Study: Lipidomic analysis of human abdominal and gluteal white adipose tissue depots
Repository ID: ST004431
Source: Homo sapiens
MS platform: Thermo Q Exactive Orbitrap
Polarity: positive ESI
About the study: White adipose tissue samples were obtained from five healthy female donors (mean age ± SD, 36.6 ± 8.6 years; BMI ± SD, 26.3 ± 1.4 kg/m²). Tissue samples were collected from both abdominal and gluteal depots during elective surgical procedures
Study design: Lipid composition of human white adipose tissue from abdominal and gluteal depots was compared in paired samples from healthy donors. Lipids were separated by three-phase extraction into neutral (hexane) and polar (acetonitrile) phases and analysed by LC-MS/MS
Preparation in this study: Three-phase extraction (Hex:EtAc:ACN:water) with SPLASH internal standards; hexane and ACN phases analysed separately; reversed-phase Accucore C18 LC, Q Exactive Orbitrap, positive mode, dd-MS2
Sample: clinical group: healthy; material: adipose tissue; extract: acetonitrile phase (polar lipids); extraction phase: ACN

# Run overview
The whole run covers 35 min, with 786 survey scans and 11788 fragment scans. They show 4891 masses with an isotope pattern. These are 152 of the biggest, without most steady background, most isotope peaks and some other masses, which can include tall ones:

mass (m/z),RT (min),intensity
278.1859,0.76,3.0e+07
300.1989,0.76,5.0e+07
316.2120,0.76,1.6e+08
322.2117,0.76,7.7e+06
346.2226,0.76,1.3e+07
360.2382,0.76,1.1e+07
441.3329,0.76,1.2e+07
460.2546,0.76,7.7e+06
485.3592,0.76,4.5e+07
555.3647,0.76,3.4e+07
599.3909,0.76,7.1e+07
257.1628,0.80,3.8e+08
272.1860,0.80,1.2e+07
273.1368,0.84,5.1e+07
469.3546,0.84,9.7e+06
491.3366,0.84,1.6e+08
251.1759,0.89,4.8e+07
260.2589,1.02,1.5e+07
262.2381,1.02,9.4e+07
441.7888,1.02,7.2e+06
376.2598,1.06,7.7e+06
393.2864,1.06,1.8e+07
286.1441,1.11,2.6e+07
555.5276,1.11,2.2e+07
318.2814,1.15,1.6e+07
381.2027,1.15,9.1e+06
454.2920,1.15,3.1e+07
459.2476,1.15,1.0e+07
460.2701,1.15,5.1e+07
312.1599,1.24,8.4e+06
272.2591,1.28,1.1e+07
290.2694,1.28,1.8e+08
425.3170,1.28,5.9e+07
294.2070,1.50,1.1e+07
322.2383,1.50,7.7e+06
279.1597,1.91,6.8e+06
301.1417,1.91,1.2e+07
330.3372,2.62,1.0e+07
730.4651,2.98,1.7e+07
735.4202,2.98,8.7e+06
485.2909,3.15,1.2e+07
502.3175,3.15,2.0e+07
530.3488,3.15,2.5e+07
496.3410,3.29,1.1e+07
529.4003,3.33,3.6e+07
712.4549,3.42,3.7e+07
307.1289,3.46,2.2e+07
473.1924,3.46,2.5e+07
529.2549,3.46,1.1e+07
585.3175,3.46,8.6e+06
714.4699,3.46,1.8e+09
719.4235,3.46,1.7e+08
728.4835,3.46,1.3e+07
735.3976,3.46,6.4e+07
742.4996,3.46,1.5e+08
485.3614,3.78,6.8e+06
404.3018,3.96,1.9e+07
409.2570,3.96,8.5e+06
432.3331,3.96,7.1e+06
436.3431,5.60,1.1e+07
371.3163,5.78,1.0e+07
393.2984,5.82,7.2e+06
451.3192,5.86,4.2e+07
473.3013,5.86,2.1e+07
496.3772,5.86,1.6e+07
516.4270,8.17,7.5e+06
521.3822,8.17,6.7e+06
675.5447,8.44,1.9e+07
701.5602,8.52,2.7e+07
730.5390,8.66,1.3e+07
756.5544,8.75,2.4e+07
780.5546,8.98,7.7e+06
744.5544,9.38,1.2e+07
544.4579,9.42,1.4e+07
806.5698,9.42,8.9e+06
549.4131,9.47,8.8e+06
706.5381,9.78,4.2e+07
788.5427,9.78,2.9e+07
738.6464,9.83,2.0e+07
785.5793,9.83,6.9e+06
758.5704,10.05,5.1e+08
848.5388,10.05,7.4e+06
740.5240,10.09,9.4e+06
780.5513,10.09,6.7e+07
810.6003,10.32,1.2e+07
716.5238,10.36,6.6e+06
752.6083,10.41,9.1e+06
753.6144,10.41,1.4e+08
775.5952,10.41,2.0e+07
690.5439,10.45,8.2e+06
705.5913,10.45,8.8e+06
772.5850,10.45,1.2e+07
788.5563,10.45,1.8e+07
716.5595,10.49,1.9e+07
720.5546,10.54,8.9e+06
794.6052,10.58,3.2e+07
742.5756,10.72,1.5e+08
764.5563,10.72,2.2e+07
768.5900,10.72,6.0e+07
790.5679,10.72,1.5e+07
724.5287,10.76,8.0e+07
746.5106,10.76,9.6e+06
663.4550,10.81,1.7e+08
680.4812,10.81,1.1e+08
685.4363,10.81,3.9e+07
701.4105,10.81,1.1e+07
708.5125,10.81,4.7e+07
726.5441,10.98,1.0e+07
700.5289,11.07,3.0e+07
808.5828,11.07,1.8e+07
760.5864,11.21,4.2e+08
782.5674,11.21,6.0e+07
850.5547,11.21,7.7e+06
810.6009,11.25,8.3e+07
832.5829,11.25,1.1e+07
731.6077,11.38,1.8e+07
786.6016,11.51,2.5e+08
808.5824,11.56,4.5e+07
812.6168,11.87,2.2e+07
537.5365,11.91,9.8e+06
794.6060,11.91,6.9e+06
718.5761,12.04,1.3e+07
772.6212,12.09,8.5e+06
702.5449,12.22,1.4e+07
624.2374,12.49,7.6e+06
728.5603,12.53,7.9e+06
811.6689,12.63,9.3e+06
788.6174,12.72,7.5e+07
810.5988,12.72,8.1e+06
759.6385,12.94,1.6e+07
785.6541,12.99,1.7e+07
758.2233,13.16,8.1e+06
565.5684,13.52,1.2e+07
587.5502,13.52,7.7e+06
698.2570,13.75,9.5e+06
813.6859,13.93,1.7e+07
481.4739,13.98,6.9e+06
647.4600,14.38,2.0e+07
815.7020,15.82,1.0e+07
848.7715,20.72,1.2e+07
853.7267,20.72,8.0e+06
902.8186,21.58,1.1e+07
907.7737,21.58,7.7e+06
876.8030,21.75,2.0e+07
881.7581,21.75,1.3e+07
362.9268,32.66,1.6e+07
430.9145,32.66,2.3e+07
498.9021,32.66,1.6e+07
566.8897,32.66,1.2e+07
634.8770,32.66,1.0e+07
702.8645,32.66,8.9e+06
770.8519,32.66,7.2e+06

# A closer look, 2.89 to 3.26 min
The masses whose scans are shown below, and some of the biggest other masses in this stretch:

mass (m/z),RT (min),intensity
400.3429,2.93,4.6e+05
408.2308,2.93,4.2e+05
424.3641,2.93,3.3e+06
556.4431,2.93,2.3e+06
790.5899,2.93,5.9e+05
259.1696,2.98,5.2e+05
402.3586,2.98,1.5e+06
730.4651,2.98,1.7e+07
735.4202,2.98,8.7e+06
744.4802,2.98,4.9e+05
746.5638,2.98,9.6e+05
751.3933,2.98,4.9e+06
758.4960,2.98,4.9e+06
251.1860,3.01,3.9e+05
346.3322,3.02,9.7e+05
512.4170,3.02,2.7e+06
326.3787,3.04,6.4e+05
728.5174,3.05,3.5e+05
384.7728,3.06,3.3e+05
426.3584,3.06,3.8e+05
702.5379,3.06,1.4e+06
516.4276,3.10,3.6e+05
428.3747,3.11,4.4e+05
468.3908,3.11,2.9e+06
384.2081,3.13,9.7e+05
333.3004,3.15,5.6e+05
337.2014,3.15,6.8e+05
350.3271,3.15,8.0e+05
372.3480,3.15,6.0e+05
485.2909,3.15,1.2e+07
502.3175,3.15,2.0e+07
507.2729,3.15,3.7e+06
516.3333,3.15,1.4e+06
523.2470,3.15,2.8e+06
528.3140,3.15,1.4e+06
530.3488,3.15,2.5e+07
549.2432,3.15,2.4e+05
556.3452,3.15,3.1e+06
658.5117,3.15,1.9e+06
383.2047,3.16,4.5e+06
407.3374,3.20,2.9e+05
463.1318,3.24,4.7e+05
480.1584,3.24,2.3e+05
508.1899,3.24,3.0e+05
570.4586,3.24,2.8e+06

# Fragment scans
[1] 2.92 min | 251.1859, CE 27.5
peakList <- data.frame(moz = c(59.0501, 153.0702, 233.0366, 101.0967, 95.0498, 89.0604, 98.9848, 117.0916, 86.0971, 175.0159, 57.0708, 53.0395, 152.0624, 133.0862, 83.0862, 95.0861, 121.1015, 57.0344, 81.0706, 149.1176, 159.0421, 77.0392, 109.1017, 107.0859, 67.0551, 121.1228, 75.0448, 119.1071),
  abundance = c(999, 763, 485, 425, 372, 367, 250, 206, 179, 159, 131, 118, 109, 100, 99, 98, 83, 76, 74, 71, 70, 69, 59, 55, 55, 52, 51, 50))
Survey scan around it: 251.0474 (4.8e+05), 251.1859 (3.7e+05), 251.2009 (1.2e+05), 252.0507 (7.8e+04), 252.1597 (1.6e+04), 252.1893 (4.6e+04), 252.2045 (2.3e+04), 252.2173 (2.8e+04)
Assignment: By mass alone: 149.1176 C7H17O3+, 133.0862 C6H13O3+, 117.0916 C6H13O2+, 101.0967 C6H13O+, 89.0604 C4H9O2+, 86.0971 C5H12N+, 75.0448 C3H7O2+. No confident formula. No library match. The spectrum may be mixed.

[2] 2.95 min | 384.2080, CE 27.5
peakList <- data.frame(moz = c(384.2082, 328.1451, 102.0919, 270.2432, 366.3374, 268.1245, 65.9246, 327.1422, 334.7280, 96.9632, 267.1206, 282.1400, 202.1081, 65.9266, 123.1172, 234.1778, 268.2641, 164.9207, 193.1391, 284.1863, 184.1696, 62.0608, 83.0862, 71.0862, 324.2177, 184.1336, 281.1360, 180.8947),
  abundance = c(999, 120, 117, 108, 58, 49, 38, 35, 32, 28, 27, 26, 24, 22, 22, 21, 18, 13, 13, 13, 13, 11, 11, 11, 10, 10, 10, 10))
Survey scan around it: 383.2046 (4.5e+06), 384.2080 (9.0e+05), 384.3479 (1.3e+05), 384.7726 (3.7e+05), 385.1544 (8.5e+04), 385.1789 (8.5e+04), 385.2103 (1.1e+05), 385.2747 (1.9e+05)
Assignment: Composition C18H32NaO7+; not identified further. What was isolated is the M+1 isotope of that ion.

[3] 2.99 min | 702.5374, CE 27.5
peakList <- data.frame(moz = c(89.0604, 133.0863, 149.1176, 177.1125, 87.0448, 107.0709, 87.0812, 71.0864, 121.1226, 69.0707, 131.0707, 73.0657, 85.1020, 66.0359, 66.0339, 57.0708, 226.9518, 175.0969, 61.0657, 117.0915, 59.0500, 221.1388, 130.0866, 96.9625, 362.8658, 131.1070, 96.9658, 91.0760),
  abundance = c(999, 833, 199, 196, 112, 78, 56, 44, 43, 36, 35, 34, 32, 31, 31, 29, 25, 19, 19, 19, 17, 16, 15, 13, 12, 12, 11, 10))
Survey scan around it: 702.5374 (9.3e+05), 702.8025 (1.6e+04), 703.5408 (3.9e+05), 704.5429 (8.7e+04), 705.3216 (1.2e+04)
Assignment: Tentative composition C35H76NO12+.
Possible structures for C35H72O12 [M+NH4]+ (probability): CCCCCCCCCCCCCOCCOCCOCCOCCOCCOCCOCCOCCOCCOCCOCCO 0.41; none of these 0.59
Annotated peaks: m/z 71.0864 C5H11+; m/z 87.0448 C4H7O2+; m/z 87.0812 C5H11O+; m/z 89.0604 C4H9O2+; m/z 107.0709 C4H11O3+; m/z 133.0863 C6H13O3+; m/z 149.1176 C7H17O3+; m/z 177.1125 C8H17O4+

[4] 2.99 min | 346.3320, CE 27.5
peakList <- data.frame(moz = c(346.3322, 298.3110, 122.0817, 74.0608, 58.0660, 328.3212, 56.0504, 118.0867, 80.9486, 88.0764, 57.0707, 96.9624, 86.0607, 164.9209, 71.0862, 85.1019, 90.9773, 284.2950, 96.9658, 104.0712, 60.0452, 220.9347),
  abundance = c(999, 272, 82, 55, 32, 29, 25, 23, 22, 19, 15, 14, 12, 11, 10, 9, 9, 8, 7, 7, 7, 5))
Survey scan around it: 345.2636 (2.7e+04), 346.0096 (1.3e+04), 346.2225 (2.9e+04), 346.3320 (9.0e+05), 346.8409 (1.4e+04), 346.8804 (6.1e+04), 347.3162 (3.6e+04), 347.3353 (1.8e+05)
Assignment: Tentatively N,N-bis(2-hydroxyethyl)hexadecan-1-amine oxide, CCCCCCCCCCCCCCCC[N+]([O-])(CCO)CCO or a related isomer (C20H43NO3, [M+H]+). Class: Organonitrogen compounds.
Annotated peaks: m/z 56.0504 C3H6N+; m/z 57.0707 C4H9+; m/z 58.0660 C3H8N+; m/z 74.0608 C3H8NO+; m/z 86.0607 C4H8NO+; m/z 88.0764 C4H10NO+; m/z 118.0867 C5H12NO2+; m/z 122.0817 C4H12NO3+; m/z 298.3110 C19H40NO+ loss of CH4O2; m/z 328.3212 C20H42NO2+ loss of H2O; m/z 346.3322 precursor

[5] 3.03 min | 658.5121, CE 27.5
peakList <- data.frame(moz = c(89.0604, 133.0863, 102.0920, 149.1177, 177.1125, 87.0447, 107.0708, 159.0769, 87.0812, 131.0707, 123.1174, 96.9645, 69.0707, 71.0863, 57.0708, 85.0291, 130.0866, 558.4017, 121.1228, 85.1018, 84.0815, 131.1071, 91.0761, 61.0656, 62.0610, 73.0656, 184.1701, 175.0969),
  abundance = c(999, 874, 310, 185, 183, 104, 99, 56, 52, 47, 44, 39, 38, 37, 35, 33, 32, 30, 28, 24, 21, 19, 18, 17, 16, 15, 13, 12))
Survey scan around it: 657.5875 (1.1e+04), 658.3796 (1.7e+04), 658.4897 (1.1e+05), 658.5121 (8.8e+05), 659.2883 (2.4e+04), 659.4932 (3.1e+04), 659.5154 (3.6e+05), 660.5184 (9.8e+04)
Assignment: Tentative composition C33H72NO11+. Class: Organooxygen compounds.
Annotated peaks: m/z 87.0447 C4H7O2+; m/z 87.0812 C5H11O+; m/z 89.0604 C4H9O2+; m/z 107.0708 C4H11O3+; m/z 123.1174 C9H15+; m/z 131.0707 C6H11O3+; m/z 133.0863 C6H13O3+; m/z 149.1177 C7H17O3+; m/z 177.1125 C8H17O4+

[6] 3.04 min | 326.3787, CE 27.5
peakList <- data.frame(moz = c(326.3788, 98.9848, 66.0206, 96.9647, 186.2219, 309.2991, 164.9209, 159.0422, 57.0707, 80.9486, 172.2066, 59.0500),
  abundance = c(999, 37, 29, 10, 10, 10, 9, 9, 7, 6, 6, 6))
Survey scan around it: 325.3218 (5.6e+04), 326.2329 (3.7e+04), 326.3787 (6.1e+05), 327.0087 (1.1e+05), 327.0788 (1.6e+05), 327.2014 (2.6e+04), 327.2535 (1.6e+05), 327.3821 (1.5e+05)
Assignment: Tentative composition C22H48N+.

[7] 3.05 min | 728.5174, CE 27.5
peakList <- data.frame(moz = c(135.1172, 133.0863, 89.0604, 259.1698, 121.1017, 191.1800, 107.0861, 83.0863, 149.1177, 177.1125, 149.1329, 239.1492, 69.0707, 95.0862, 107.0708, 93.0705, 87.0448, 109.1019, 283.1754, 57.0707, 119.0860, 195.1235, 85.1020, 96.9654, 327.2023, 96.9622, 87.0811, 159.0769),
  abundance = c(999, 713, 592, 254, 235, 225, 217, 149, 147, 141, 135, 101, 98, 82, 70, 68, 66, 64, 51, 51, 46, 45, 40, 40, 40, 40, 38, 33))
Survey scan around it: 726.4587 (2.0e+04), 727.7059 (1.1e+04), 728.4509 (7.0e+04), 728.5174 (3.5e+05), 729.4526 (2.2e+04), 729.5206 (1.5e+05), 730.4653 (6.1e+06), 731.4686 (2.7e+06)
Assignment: Tentative composition C36H74NO13+. This spectrum alone may not be enough to confirm it.
Possible structures for C36H70O13 [M+NH4]+ (probability): CCCCCCCCCC(=O)OCCOCCOCCOCCOCCOCCOCCOCCOCCOCCOC(=O)CCCCC 0.12; CCCCC(CC)C(=O)OCCOCCOCCOCCOCCOCCOCCOCCOCCOCCOC(=O)C(CC)CCCC 0.08; CCCCCCCC(=O)OCCOCCOCCOCCOCCOCCOCCOCCOCCOCCOC(=O)C(CC)CCCC 0.04; none of these 0.76
Annotated peaks: m/z 57.0707 C4H9+; m/z 69.0707 C5H9+; m/z 83.0863 C6H11+; m/z 85.1020 C6H13+; m/z 87.0448 C4H7O2+; m/z 89.0604 C4H9O2+; m/z 93.0705 C7H9+; m/z 95.0862 C7H11+; m/z 107.0708 C4H11O3+; m/z 107.0861 C8H11+; m/z 109.1019 C8H13+; m/z 119.0860 C9H11+; m/z 121.1017 C9H13+; m/z 133.0863 C6H13O3+; m/z 135.1172 C10H15+; m/z 149.1177 C7H17O3+; m/z 149.1329 C11H17+; m/z 177.1125 C8H17O4+; m/z 191.1800 C14H23+; m/z 195.1235 C8H19O5+; m/z 239.1492 C10H23O6+; m/z 259.1698 C17H23O2+; m/z 283.1754 C12H27O7+; m/z 327.2023 C14H31O8+

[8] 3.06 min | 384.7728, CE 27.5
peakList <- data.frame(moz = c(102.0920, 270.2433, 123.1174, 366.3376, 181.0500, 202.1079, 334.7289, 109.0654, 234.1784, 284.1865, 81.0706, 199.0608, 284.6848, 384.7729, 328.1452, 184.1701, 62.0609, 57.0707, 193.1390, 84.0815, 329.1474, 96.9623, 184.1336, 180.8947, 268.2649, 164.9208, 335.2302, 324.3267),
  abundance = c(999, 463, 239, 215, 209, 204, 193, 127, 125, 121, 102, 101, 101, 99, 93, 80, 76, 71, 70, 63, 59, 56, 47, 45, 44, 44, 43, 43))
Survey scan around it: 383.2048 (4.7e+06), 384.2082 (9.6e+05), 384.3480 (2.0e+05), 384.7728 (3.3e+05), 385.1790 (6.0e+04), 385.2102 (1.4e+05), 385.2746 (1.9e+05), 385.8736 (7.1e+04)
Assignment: By mass alone: 123.1174 C9H15+, 109.0654 C7H9O+, 102.0920 C5H12NO+, 84.0815 C5H10N+, 81.0706 C6H9+. No confident formula. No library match. The spectrum may be mixed.

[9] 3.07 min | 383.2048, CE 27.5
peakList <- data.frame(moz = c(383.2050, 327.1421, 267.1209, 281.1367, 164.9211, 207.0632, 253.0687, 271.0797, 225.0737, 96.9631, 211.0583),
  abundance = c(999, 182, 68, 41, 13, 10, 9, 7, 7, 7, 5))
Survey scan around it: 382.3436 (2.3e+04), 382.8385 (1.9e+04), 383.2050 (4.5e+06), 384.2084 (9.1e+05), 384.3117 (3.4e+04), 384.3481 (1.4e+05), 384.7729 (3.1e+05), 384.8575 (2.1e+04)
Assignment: [M+Na]+ of C18H32O7, probably Tributyl citrate, CCCCOC(=O)CC(O)(CC(=O)OCCCC)C(=O)OCCCC. Class: Carboxylic acids and derivatives.
Possible structures for C18H32O7 [M+Na]+ (probability): Tributyl citrate, CCCCOC(=O)CC(O)(CC(=O)OCCCC)C(=O)OCCCC 0.89; tris(2-methylpropyl) 2-hydroxypropane-1,2,3-tricarboxylate, CC(C)COC(=O)CC(O)(CC(=O)OCC(C)C)C(=O)OCC(C)C 0.06; none of these 0.05
Annotated peaks: m/z 207.0632 C9H12NaO4+ loss of C9H20O3; m/z 253.0687 C10H14NaO6+ loss of C8H18O; m/z 267.1209 C12H20NaO5+ loss of C6H12O2; m/z 281.1367 C13H22NaO5+ loss of C5H10O2; m/z 327.1421 C14H24NaO7+ loss of C4H8; m/z 383.2050 precursor

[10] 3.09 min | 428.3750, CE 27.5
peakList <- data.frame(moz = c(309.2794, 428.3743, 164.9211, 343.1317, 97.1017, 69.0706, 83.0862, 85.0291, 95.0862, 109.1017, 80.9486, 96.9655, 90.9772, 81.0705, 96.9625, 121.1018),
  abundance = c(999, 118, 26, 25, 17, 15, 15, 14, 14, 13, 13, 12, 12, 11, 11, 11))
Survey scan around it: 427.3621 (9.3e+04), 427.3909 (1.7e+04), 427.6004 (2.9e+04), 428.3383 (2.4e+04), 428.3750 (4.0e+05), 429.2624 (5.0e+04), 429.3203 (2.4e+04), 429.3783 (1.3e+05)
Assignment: Composition C25H50NO4+; not identified further.
Possible structures for C25H50NO4 [M]+ (probability): CCCCCCCCC=CCCCCCCCC(=O)OCC[N+](C)(CCO)CCO 0.21; CCCCCCCCC=CCCCCCCCC(=O)OCC[N+](C)(C)CC(O)CO 0.04; none of these 0.75
Annotated peaks: m/z 309.2794 C20H37O2+ loss of C5H13NO2; m/z 428.3743 precursor

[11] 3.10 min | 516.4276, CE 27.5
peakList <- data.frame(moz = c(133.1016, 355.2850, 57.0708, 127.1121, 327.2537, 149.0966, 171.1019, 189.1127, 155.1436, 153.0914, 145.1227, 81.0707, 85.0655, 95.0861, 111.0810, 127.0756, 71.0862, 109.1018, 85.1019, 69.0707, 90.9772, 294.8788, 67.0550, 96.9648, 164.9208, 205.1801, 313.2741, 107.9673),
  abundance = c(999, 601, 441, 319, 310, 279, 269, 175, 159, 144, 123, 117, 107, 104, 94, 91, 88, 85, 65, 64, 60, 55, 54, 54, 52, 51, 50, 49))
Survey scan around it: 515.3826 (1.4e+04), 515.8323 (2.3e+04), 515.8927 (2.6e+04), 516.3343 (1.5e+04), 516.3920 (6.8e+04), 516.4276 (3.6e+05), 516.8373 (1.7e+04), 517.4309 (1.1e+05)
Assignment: Tentative composition C29H58NO6+.
Annotated peaks: m/z 57.0708 C4H9+; m/z 67.0550 C5H7+; m/z 69.0707 C5H9+; m/z 71.0862 C5H11+; m/z 81.0707 C6H9+; m/z 85.0655 C5H9O+; m/z 85.1019 C6H13+; m/z 95.0861 C7H11+; m/z 109.1018 C8H13+; m/z 111.0810 C7H11O+; m/z 127.0756 C7H11O2+; m/z 127.1121 C8H15O+; m/z 133.1016 C10H13+; m/z 145.1227 C8H17O2+; m/z 149.0966 C10H13O+; m/z 153.0914 C9H13O2+; m/z 155.1436 C10H19O+; m/z 171.1019 C9H15O3+; m/z 189.1127 C9H17O4+; m/z 205.1801 C11H25O3+; m/z 313.2741 C19H37O3+; m/z 327.2537 C19H35O4+ loss of C10H23NO2; m/z 355.2850 C21H39O4+ loss of C8H19NO2

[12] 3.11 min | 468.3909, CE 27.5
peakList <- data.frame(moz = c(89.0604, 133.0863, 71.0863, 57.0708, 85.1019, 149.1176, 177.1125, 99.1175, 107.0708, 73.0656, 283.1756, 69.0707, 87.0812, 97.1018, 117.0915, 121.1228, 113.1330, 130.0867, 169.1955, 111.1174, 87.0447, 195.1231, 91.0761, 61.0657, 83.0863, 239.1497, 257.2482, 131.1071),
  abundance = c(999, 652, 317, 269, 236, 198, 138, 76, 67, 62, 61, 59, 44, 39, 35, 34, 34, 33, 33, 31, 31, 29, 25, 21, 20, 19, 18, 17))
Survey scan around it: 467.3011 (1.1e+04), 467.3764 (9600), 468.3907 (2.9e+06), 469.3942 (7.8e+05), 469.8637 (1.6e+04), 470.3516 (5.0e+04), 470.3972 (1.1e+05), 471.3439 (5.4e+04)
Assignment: Tentatively Hexaethylene glycol monododecyl ether, CCCCCCCCCCCCOCCOCCOCCOCCOCCOCCO or a related isomer (C24H50O7, [M+NH4]+). Class: Organooxygen compounds.
Annotated peaks: m/z 57.0708 C4H9+; m/z 69.0707 C5H9+; m/z 71.0863 C5H11+; m/z 73.0656 C4H9O+; m/z 85.1019 C6H13+; m/z 87.0812 C5H11O+; m/z 99.1175 C7H15+; m/z 107.0708 C4H11O3+; m/z 149.1176 C7H17O3+; m/z 283.1756 C12H27O7+ loss of C12H27N

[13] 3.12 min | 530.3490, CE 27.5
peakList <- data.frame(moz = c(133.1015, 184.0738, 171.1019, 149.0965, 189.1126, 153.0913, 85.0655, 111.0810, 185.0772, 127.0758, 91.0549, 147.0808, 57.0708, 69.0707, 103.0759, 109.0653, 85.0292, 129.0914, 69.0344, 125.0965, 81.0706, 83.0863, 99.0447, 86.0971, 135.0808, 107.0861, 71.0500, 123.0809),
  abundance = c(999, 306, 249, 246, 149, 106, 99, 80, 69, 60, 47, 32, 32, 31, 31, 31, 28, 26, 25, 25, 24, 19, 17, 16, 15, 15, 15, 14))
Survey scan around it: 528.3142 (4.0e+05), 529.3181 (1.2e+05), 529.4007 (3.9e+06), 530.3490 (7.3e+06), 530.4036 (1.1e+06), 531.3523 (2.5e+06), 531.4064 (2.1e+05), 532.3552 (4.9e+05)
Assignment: Formula candidates: C31H48NO6+ 0.90. If C31H48NO6+: assigned product ions: 189.1126 C9H17O4+, 171.1019 C9H15O3+, 153.0913 C9H13O2+, 149.0965 C10H13O+, 133.1015 C10H13+, 127.0758 C7H11O2+, 111.0810 C7H11O+, 91.0549 C7H7+, 85.0655 C5H9O+. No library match.

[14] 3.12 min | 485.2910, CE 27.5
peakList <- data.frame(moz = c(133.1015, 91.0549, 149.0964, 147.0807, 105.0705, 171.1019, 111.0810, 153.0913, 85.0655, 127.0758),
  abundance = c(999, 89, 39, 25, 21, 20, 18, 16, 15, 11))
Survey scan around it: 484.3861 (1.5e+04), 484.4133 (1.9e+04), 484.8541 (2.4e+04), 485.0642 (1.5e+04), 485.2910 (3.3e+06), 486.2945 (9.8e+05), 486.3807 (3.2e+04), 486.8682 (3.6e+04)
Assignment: [M+H]+ of C29H40O6; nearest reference CCCc1ccc(C2OC(C(O)CO)C3OC(c4ccc(CCC)cc4)OC(CCC)C3O2)cc1, or a close isomer.
Annotated peaks: m/z 91.0549 C7H7+; m/z 105.0705 C8H9+; m/z 111.0810 C7H11O+; m/z 133.1015 C10H13+; m/z 147.0807 C10H11O+; m/z 149.0964 C10H13O+; m/z 153.0913 C9H13O2+

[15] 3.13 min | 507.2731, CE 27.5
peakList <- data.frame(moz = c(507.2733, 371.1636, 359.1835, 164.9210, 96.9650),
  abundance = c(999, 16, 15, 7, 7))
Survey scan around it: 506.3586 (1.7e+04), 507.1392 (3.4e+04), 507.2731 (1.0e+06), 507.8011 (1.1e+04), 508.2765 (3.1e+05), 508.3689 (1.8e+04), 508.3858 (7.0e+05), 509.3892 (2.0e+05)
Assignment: Comes out with scan 14, and the two masses fit one molecule, C29H40O6, as [M+H]+ there and [M+Na]+ here. So this ion is probably C29H40NaO6+.

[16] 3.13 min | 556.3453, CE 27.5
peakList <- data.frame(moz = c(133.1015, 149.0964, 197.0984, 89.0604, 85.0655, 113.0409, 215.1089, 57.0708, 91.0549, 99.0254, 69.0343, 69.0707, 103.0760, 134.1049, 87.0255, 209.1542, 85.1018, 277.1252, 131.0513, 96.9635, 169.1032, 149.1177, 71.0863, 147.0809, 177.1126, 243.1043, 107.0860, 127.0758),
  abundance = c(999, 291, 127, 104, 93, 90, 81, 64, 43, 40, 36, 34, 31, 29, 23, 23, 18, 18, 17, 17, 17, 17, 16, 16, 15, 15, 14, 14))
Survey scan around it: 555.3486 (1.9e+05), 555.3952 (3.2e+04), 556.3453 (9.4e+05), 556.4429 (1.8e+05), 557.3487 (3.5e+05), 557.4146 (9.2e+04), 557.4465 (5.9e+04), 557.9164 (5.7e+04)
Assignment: By mass alone: 149.0964 C10H13O+, 133.1015 C10H13+, 89.0604 C4H9O2+, 85.0655 C5H9O+. No confident formula. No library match.

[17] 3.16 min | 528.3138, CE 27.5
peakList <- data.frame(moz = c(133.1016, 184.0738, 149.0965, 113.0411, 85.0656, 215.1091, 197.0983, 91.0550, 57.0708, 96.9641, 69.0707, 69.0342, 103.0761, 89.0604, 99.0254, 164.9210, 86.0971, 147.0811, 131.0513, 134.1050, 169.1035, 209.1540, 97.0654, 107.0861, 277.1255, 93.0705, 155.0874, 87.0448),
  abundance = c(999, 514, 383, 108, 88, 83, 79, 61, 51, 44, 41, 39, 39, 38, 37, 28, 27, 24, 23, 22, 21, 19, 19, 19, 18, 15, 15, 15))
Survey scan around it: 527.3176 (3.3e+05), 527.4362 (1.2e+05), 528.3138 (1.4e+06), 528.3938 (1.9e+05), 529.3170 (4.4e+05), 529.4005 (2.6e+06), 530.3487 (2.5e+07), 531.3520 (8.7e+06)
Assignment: By mass alone: 149.0965 C10H13O+, 133.1016 C10H13+, 91.0550 C7H7+, 85.0656 C5H9O+. No confident formula. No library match.

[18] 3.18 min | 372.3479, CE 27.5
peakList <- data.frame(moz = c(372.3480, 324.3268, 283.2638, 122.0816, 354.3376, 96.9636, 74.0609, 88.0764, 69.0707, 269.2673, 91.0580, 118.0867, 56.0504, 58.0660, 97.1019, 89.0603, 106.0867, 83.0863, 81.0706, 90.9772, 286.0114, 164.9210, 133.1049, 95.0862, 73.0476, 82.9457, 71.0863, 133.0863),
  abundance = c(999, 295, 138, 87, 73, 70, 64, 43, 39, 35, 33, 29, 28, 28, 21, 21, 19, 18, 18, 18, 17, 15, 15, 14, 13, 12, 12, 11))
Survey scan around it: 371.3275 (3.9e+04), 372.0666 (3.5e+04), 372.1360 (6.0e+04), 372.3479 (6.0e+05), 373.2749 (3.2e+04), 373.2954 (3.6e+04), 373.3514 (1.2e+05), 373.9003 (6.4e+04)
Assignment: Likely formula C22H45NO3 ([M+H]+, ion C22H46NO3+). Class: Fatty Acyls. A better scan would help confirm this.
Annotated peaks: m/z 56.0504 C3H6N+; m/z 58.0660 C3H8N+; m/z 69.0707 C5H9+; m/z 71.0863 C5H11+; m/z 74.0609 C3H8NO+; m/z 81.0706 C6H9+; m/z 83.0863 C6H11+; m/z 88.0764 C4H10NO+; m/z 95.0862 C7H11+; m/z 97.1019 C7H13+; m/z 106.0867 C4H12NO2+; m/z 118.0867 C5H12NO2+; m/z 122.0816 C4H12NO3+; m/z 283.2638 C18H35O2+ loss of C4H11NO; m/z 324.3268 C21H42NO+ loss of CH4O2; m/z 354.3376 C22H44NO2+ loss of H2O; m/z 372.3480 precursor

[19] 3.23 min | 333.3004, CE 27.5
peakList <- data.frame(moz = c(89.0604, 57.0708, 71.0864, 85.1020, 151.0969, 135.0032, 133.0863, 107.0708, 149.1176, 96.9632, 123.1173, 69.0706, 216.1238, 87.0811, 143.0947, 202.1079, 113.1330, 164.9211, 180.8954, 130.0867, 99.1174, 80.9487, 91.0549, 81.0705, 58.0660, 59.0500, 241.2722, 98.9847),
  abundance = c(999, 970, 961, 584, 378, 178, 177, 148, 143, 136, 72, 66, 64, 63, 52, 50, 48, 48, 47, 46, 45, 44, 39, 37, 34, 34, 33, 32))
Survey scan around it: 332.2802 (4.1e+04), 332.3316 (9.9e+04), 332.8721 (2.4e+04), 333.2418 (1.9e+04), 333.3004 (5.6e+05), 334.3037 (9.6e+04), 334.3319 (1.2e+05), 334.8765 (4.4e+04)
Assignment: Tentatively 2-[2-(2-tridecoxyethoxy)ethoxy]ethanol, CCCCCCCCCCCCCOCCOCCOCCO or a related isomer (C19H40O4, [M+H]+). Class: Organooxygen compounds.
Possible structures for C19H40O4 [M+H]+ (probability): 2-[2-(2-tridecoxyethoxy)ethoxy]ethanol, CCCCCCCCCCCCCOCCOCCOCCO 0.38; 2-[2-[2-(11-methyldodecoxy)ethoxy]ethoxy]ethanol, CC(C)CCCCCCCCCCOCCOCCOCCO 0.04; none of these 0.58
Annotated peaks: m/z 57.0708 C4H9+; m/z 69.0706 C5H9+; m/z 71.0864 C5H11+; m/z 85.1020 C6H13+; m/z 87.0811 C5H11O+; m/z 99.1174 C7H15+; m/z 107.0708 C4H11O3+; m/z 113.1330 C8H17+; m/z 123.1173 C9H15+; m/z 149.1176 C7H17O3+ loss of C12H24O; m/z 151.0969 C6H15O4+ loss of C13H26

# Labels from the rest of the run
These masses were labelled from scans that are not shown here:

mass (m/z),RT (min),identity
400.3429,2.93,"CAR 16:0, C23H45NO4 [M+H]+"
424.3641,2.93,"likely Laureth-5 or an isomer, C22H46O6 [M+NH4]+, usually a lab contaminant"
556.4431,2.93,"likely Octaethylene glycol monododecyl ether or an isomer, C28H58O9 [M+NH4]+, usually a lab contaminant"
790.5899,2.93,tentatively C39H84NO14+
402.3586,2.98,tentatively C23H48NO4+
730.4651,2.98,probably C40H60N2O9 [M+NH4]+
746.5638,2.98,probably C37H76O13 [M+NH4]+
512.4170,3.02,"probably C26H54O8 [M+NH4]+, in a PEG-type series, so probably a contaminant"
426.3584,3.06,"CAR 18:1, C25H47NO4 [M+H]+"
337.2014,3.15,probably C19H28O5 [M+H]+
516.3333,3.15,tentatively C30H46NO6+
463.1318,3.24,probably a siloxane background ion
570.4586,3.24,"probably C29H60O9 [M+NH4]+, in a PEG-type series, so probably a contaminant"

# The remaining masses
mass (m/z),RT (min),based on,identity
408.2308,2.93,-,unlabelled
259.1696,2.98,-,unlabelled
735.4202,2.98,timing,probably [M+Na]+ of the molecule that gives 730.4651 (C40H60N2O9)
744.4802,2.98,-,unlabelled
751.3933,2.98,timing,probably [M+K]+ of the molecule that gives 730.4651 (C40H60N2O9)
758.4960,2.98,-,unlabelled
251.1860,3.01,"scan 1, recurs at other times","unlabelled (perhaps background, or a peak's tail)"
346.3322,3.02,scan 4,"tentatively N,N-bis(2-hydroxyethyl)hexadecan-1-amine oxide or an isomer, C20H43NO3 [M+H]+, usually a lab contaminant"
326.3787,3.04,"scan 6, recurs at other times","tentatively C22H48N+ (perhaps background, or a peak's tail)"
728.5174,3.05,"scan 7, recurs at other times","tentatively C36H74NO13+ (perhaps background, or a peak's tail)"
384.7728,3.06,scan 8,unlabelled
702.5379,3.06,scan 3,tentatively C35H76NO12+
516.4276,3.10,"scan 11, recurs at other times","tentatively C29H58NO6+ (perhaps background, or a peak's tail)"
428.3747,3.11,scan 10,C25H50NO4+
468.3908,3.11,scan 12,"tentatively Hexaethylene glycol monododecyl ether or an isomer, C24H50O7 [M+NH4]+, usually a lab contaminant"
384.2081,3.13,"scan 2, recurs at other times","perhaps an isotope peak of C18H32NaO7+ (perhaps background, or a peak's tail)"
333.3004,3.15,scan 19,"tentatively 2-[2-(2-tridecoxyethoxy)ethoxy]ethanol or an isomer, C19H40O4 [M+H]+, usually a lab contaminant"
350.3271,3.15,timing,"probably [M+NH4]+ of the molecule that gives 333.3004 (tentatively 2-[2-(2-tridecoxyethoxy)ethoxy]ethanol or an isomer), usually a lab contaminant"
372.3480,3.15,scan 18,probably C22H45NO3 [M+H]+
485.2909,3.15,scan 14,"tentatively CCCc1ccc(C2OC(C(O)CO)C3OC(c4ccc(CCC)cc4)OC(CCC)C3O2)cc1 or an isomer, C29H40O6 [M+H]+"
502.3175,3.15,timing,probably [M+NH4]+ of the molecule that gives 485.2909 (C29H40O6)
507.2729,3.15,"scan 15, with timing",probably [M+Na]+ of the molecule that gives 485.2909 (C29H40O6)
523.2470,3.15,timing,probably [M+K]+ of the molecule that gives 485.2909 (C29H40O6)
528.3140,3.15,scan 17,unlabelled
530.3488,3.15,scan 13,unlabelled
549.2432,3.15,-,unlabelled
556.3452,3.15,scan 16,unlabelled
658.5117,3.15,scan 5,tentatively C33H72NO11+
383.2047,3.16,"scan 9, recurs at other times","likely Tributyl citrate, C18H32O7 [M+Na]+, usually a lab contaminant (perhaps background, or a peak's tail)"
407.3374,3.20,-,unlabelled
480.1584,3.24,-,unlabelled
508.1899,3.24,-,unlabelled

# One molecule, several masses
- At 2.98 min, 3 masses probably come from one molecule, C40H60N2O9: 730.4651 [M+NH4]+, 735.4202 [M+Na]+ and 751.3933 [M+K]+.
- At 3.15 min, 4 masses probably come from one molecule, tentatively CCCc1ccc(C2OC(C(O)CO)C3OC(c4ccc(CCC)cc4)OC(CCC)C3O2)cc1 or an isomer (C29H40O6): 485.2909 [M+H]+, 507.2729 [M+Na]+, 502.3175 [M+NH4]+ and 523.2470 [M+K]+.
- At 3.15 min, 2 masses probably come from one molecule, tentatively 2-[2-(2-tridecoxyethoxy)ethoxy]ethanol or an isomer (C19H40O4), usually a lab contaminant: 333.3004 [M+H]+ and 350.3271 [M+NH4]+.